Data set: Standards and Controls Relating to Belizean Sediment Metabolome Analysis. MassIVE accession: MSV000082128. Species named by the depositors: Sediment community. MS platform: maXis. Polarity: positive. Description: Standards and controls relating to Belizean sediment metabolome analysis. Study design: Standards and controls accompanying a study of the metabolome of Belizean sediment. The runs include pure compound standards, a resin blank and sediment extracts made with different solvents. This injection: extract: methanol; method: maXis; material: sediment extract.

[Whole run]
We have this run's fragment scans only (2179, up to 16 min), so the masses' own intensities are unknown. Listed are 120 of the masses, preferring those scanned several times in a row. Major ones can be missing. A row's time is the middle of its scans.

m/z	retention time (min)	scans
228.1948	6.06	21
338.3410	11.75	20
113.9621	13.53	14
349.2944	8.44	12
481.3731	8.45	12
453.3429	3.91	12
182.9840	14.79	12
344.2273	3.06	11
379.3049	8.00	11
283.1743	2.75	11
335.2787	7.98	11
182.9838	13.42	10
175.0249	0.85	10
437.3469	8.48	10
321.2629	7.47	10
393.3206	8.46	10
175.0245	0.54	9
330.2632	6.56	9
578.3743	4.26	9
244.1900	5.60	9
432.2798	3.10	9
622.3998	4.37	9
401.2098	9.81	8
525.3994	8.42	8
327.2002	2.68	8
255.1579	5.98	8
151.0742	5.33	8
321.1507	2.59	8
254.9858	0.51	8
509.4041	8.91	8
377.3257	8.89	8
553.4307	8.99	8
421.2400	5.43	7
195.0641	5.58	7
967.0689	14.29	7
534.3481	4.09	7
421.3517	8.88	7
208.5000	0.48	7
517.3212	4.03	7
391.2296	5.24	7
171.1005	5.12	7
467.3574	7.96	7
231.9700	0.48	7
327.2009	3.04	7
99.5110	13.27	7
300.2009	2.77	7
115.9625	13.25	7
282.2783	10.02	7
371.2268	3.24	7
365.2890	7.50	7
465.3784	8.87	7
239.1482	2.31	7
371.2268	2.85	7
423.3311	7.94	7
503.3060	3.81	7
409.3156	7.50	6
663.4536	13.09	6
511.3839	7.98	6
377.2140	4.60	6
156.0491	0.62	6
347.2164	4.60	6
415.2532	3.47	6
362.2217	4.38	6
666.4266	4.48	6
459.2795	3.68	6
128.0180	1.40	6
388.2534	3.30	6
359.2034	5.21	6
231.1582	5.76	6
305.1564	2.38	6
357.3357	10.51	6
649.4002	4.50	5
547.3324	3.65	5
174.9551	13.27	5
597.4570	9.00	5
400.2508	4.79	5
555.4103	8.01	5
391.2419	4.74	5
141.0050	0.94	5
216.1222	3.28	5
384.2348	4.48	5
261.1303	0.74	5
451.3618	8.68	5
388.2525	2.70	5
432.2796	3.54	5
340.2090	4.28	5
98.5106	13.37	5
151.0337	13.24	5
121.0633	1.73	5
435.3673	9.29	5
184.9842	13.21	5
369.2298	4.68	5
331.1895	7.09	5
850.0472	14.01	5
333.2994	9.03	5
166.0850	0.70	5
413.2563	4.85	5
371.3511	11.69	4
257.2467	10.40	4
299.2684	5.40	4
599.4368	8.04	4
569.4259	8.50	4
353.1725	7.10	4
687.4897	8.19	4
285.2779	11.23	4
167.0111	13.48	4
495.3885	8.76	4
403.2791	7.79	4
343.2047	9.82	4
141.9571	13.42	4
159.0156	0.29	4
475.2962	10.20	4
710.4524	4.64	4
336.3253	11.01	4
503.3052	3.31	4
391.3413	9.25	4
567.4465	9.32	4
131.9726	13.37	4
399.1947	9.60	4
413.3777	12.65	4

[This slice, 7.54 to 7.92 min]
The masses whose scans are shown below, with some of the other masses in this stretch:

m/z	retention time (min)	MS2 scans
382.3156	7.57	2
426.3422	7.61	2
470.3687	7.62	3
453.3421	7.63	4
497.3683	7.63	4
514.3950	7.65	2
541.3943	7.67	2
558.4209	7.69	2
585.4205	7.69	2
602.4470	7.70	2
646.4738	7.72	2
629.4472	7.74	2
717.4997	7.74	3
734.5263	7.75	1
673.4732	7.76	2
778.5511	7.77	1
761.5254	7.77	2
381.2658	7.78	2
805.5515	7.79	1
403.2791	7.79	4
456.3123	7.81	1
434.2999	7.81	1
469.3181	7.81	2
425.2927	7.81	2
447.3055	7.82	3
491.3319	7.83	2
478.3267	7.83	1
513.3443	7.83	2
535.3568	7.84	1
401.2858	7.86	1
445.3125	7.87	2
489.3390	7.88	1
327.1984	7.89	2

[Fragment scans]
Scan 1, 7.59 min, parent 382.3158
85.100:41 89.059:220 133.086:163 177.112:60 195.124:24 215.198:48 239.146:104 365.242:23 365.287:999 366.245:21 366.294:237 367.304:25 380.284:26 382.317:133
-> Ion C19H44NO6+, likely [M+NH4]+ of C19H40O6; structure open. Estimated probability 0.97. Class: Organooxygen compounds.
Peaks:
  85.100 C6H13+
  89.059 C4H9O2+
  133.086 C6H13O3+
  177.112 C8H17O4+
  239.146 C10H23O6+
  365.287 C19H41O6+ (loss of NH3)
  382.317 C19H44NO6+ precursor
Possible structures for C19H40O6 [M+NH4]+ (probability):
  CC(C)CCCCCCOCCOCCOCCOCCOCCO, p=0.10
  3,6,9,12,15-Pentaoxatetracosan-1-ol, CCCCCCCCCOCCOCCOCCOCCOCCO, p=0.06
  CCC(C)CCCCCOCCOCCOCCOCCOCCO, p=0.06
  something else, p=0.78

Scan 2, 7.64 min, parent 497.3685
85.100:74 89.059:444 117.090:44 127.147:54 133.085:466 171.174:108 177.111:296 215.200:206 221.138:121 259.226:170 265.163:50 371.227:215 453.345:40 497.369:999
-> Small ions: 171.174 C11H23O+, 127.147 C9H19+, 89.059 C4H9O2+, 85.100 C6H13+. Formula: undetermined. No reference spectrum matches.

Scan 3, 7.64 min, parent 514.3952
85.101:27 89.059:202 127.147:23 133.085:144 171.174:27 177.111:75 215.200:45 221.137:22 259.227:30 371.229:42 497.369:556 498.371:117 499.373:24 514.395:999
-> Small ions: 133.085 C6H13O3+, 89.059 C4H9O2+. Formula: undetermined. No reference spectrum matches.

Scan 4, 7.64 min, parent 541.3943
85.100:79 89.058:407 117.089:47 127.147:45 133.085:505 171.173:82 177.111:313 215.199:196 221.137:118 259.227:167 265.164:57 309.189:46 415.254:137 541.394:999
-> Tentative composition C27H57O10+. Another ion of the same compound would help confirm this. Estimated probability 0.56.
Peaks:
  85.100 C6H13+
  89.058 C4H9O2+
  127.147 C9H19+
  133.085 C6H13O3+
  171.173 C11H23O+
  177.111 C8H17O4+
  215.199 C13H27O2+
  221.137 C10H21O5+
  309.189 C14H29O7+
  541.394 C27H57O10+ precursor

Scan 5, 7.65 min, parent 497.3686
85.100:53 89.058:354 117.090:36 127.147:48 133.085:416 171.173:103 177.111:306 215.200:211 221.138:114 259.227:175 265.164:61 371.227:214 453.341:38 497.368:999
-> Small ions: 171.173 C11H23O+, 133.085 C6H13O3+, 127.147 C9H19+, 89.058 C4H9O2+. Formula: undetermined. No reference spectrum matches.

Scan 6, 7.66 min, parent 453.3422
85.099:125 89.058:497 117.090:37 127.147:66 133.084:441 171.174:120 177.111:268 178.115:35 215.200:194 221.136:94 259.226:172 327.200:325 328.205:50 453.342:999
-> Small ions: 171.174 C11H23O+, 127.147 C9H19+, 117.090 C6H13O2+. Formula: undetermined. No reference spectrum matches.

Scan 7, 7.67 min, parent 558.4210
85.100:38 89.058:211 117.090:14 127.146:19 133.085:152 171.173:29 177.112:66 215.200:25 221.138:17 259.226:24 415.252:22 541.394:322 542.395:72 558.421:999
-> Small ions: 133.085 C6H13O3+, 85.100 C6H13+. Formula: undetermined. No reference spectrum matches.

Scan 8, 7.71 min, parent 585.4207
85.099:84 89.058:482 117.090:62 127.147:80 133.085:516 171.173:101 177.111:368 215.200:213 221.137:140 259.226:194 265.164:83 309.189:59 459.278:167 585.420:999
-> Tentative composition C29H61O11+. Another ion of the same compound would help confirm this. Estimated probability 0.82.
Peaks:
  89.058 C4H9O2+
  117.090 C6H13O2+
  127.147 C9H19+
  133.085 C6H13O3+
  171.173 C11H23O+
  177.111 C8H17O4+
  215.200 C13H27O2+
  221.137 C10H21O5+
  259.226 C15H31O3+
  309.189 C14H29O7+
  459.278 C20H43O11+
  585.420 C29H61O11+ precursor

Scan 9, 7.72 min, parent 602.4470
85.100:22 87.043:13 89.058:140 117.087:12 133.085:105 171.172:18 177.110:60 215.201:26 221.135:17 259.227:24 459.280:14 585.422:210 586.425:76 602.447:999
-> Tentative composition C29H64NO11+. This spectrum alone may not be enough to confirm it.

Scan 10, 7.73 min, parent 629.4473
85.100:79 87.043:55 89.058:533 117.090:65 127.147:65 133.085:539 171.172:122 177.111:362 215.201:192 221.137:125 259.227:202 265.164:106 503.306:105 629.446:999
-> Small ions: 127.147 C9H19+, 117.090 C6H13O2+, 87.043 C4H7O2+. Ranked ion formulas (unconfirmed): C32H61N4O8+, score 0.10. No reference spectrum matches.

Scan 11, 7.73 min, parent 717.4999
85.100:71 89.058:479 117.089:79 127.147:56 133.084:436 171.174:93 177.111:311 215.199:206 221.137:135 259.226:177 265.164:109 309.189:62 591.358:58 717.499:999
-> Tentative composition C35H73O14+. Another ion of the same compound would help confirm this. Estimated probability 0.62.
Peaks:
  85.100 C6H13+
  117.089 C6H13O2+
  127.147 C9H19+
  133.084 C6H13O3+
  171.174 C11H23O+
  177.111 C8H17O4+
  215.199 C13H27O2+
  221.137 C10H21O5+
  309.189 C14H29O7+
  717.499 C35H73O14+ precursor

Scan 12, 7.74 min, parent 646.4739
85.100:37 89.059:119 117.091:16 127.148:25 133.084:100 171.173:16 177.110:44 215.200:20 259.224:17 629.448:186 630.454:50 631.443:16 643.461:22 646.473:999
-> Small ions: 127.148 C9H19+, 117.091 C6H13O2+, 89.059 C4H9O2+, 85.100 C6H13+. Formula: undetermined. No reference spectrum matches.

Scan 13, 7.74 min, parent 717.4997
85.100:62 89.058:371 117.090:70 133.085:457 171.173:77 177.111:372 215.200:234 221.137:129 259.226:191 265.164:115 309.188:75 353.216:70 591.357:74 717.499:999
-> Small ions: 171.173 C11H23O+. Formula: undetermined. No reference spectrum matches.

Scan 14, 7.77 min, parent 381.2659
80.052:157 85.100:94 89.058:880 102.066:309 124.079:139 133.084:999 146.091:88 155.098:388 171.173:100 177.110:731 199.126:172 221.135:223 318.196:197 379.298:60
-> Small ions: 171.173 C11H23O+, 146.091 C5H12N3O2+, 85.100 C6H13+. Formula: undetermined. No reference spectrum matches.

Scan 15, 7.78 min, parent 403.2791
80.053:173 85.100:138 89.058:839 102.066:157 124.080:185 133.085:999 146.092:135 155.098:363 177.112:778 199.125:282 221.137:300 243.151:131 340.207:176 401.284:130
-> Small ions: 133.085 C6H13O3+. Formula: undetermined. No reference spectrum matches.

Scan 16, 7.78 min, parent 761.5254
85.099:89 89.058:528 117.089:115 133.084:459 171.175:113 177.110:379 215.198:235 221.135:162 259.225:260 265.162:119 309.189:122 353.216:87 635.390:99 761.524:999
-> Tentative composition C37H77O15+. Another ion of the same compound would help confirm this. Estimated probability 0.69.
Peaks:
  89.058 C4H9O2+
  133.084 C6H13O3+
  177.110 C8H17O4+
  259.225 C15H31O3+
  265.162 C12H25O6+
  309.189 C14H29O7+
  761.524 C37H77O15+ precursor

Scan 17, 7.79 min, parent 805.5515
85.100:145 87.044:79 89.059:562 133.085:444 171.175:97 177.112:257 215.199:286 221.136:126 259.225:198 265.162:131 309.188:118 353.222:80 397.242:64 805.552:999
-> Small ions: 89.059 C4H9O2+. Formula: undetermined. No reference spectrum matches.

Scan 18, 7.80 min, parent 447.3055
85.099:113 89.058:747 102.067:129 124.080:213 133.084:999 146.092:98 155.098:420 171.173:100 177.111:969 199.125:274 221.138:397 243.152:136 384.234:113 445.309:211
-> Small ions: 171.173 C11H23O+. Formula: undetermined. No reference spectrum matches.

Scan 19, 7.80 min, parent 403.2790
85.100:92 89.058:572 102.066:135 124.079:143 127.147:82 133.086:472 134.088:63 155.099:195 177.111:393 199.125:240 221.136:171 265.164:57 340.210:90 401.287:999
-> Small ions: 127.147 C9H19+, 89.058 C4H9O2+. Formula: undetermined. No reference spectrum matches.

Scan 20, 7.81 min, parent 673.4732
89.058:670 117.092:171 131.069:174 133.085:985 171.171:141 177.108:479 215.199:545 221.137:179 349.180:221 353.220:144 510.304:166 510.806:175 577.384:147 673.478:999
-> Small ions: 133.085 C6H13O3+, 131.069 C6H11O3+. Formula: undetermined. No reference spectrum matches.

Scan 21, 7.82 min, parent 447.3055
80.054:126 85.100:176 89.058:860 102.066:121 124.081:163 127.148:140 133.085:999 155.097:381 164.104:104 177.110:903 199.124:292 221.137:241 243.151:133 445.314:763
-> Small ions: 133.085 C6H13O3+, 127.148 C9H19+, 85.100 C6H13+. Formula: undetermined. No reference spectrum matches.

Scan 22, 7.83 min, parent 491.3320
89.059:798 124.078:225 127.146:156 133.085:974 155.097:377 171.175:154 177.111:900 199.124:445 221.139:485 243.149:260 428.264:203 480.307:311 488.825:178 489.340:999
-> Small ions: 133.085 C6H13O3+, 89.059 C4H9O2+. Formula: undetermined. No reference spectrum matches.

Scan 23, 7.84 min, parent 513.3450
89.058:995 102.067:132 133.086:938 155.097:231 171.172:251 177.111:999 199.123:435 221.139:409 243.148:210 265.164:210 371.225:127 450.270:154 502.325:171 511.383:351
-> Small ions: 89.058 C4H9O2+. Formula: undetermined. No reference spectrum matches.

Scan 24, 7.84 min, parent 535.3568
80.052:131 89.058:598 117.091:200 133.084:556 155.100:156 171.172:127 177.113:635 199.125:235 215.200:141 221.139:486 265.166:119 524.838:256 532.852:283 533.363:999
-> Small ions: 117.091 C6H13O2+. Formula: undetermined. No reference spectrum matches.

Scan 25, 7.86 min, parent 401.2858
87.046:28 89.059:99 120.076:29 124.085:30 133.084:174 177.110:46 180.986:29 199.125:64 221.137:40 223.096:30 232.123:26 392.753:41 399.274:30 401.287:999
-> Small ions: 89.059 C4H9O2+. Formula: undetermined. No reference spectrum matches.

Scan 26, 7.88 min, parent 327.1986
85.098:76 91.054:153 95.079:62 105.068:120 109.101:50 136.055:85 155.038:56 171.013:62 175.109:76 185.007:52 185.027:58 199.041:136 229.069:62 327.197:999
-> Tentative composition C18H31O3S+.

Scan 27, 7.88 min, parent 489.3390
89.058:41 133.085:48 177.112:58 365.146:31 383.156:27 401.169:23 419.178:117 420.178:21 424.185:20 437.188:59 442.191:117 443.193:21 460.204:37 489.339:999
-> Ion formula C24H50NaO8+; adduct and structure open. Another ion of the same compound would help confirm this.

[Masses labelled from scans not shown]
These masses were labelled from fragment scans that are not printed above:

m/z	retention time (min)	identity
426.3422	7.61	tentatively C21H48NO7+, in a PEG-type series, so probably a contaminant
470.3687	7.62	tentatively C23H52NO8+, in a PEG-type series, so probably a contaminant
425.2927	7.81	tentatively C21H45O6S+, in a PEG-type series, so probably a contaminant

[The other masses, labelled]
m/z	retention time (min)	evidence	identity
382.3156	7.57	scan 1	probably C19H40O6 [M+NH4]+, in a PEG-type series, so probably a contaminant
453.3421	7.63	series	probably a PEG-type polymer or detergent, one of a series 44.026 Da apart in neutral mass
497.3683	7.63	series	probably a PEG-type polymer or detergent, one of a series 44.026 Da apart in neutral mass
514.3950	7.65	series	probably a PEG-type polymer or detergent, one of a series 44.026 Da apart in neutral mass
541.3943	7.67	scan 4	tentatively C27H57O10+, in a PEG-type series, so probably a contaminant
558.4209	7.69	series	probably a PEG-type polymer or detergent, one of a series 44.026 Da apart in neutral mass
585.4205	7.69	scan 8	tentatively C29H61O11+, in a PEG-type series, so probably a contaminant
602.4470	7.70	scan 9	tentatively C29H64NO11+, in a PEG-type series, so probably a contaminant
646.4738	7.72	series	probably a PEG-type polymer or detergent, one of a series 44.026 Da apart in neutral mass
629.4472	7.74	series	probably a PEG-type polymer or detergent, one of a series 44.026 Da apart in neutral mass
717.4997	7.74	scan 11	tentatively C35H73O14+, in a PEG-type series, so probably a contaminant
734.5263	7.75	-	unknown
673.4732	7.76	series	probably a PEG-type polymer or detergent, one of a series 44.026 Da apart in neutral mass
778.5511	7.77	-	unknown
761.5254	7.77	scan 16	tentatively C37H77O15+, in a PEG-type series, so probably a contaminant
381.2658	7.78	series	probably a PEG-type polymer or detergent, one of a series 44.026 Da apart in neutral mass
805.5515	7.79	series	probably a PEG-type polymer or detergent, one of a series 44.026 Da apart in neutral mass
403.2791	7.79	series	probably a PEG-type polymer or detergent, one of a series 44.026 Da apart in neutral mass
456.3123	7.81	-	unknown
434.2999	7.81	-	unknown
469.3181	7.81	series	probably a PEG-type polymer or detergent, one of a series 44.026 Da apart in neutral mass
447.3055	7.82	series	probably a PEG-type polymer or detergent, one of a series 44.026 Da apart in neutral mass
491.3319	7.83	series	probably a PEG-type polymer or detergent, one of a series 44.026 Da apart in neutral mass
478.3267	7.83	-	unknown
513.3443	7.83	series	probably a PEG-type polymer or detergent, one of a series 44.026 Da apart in neutral mass
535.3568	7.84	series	probably a PEG-type polymer or detergent, one of a series 44.026 Da apart in neutral mass
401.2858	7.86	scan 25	unknown
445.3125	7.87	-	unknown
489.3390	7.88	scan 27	probably C24H50NaO8+
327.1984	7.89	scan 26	tentatively C18H31O3S+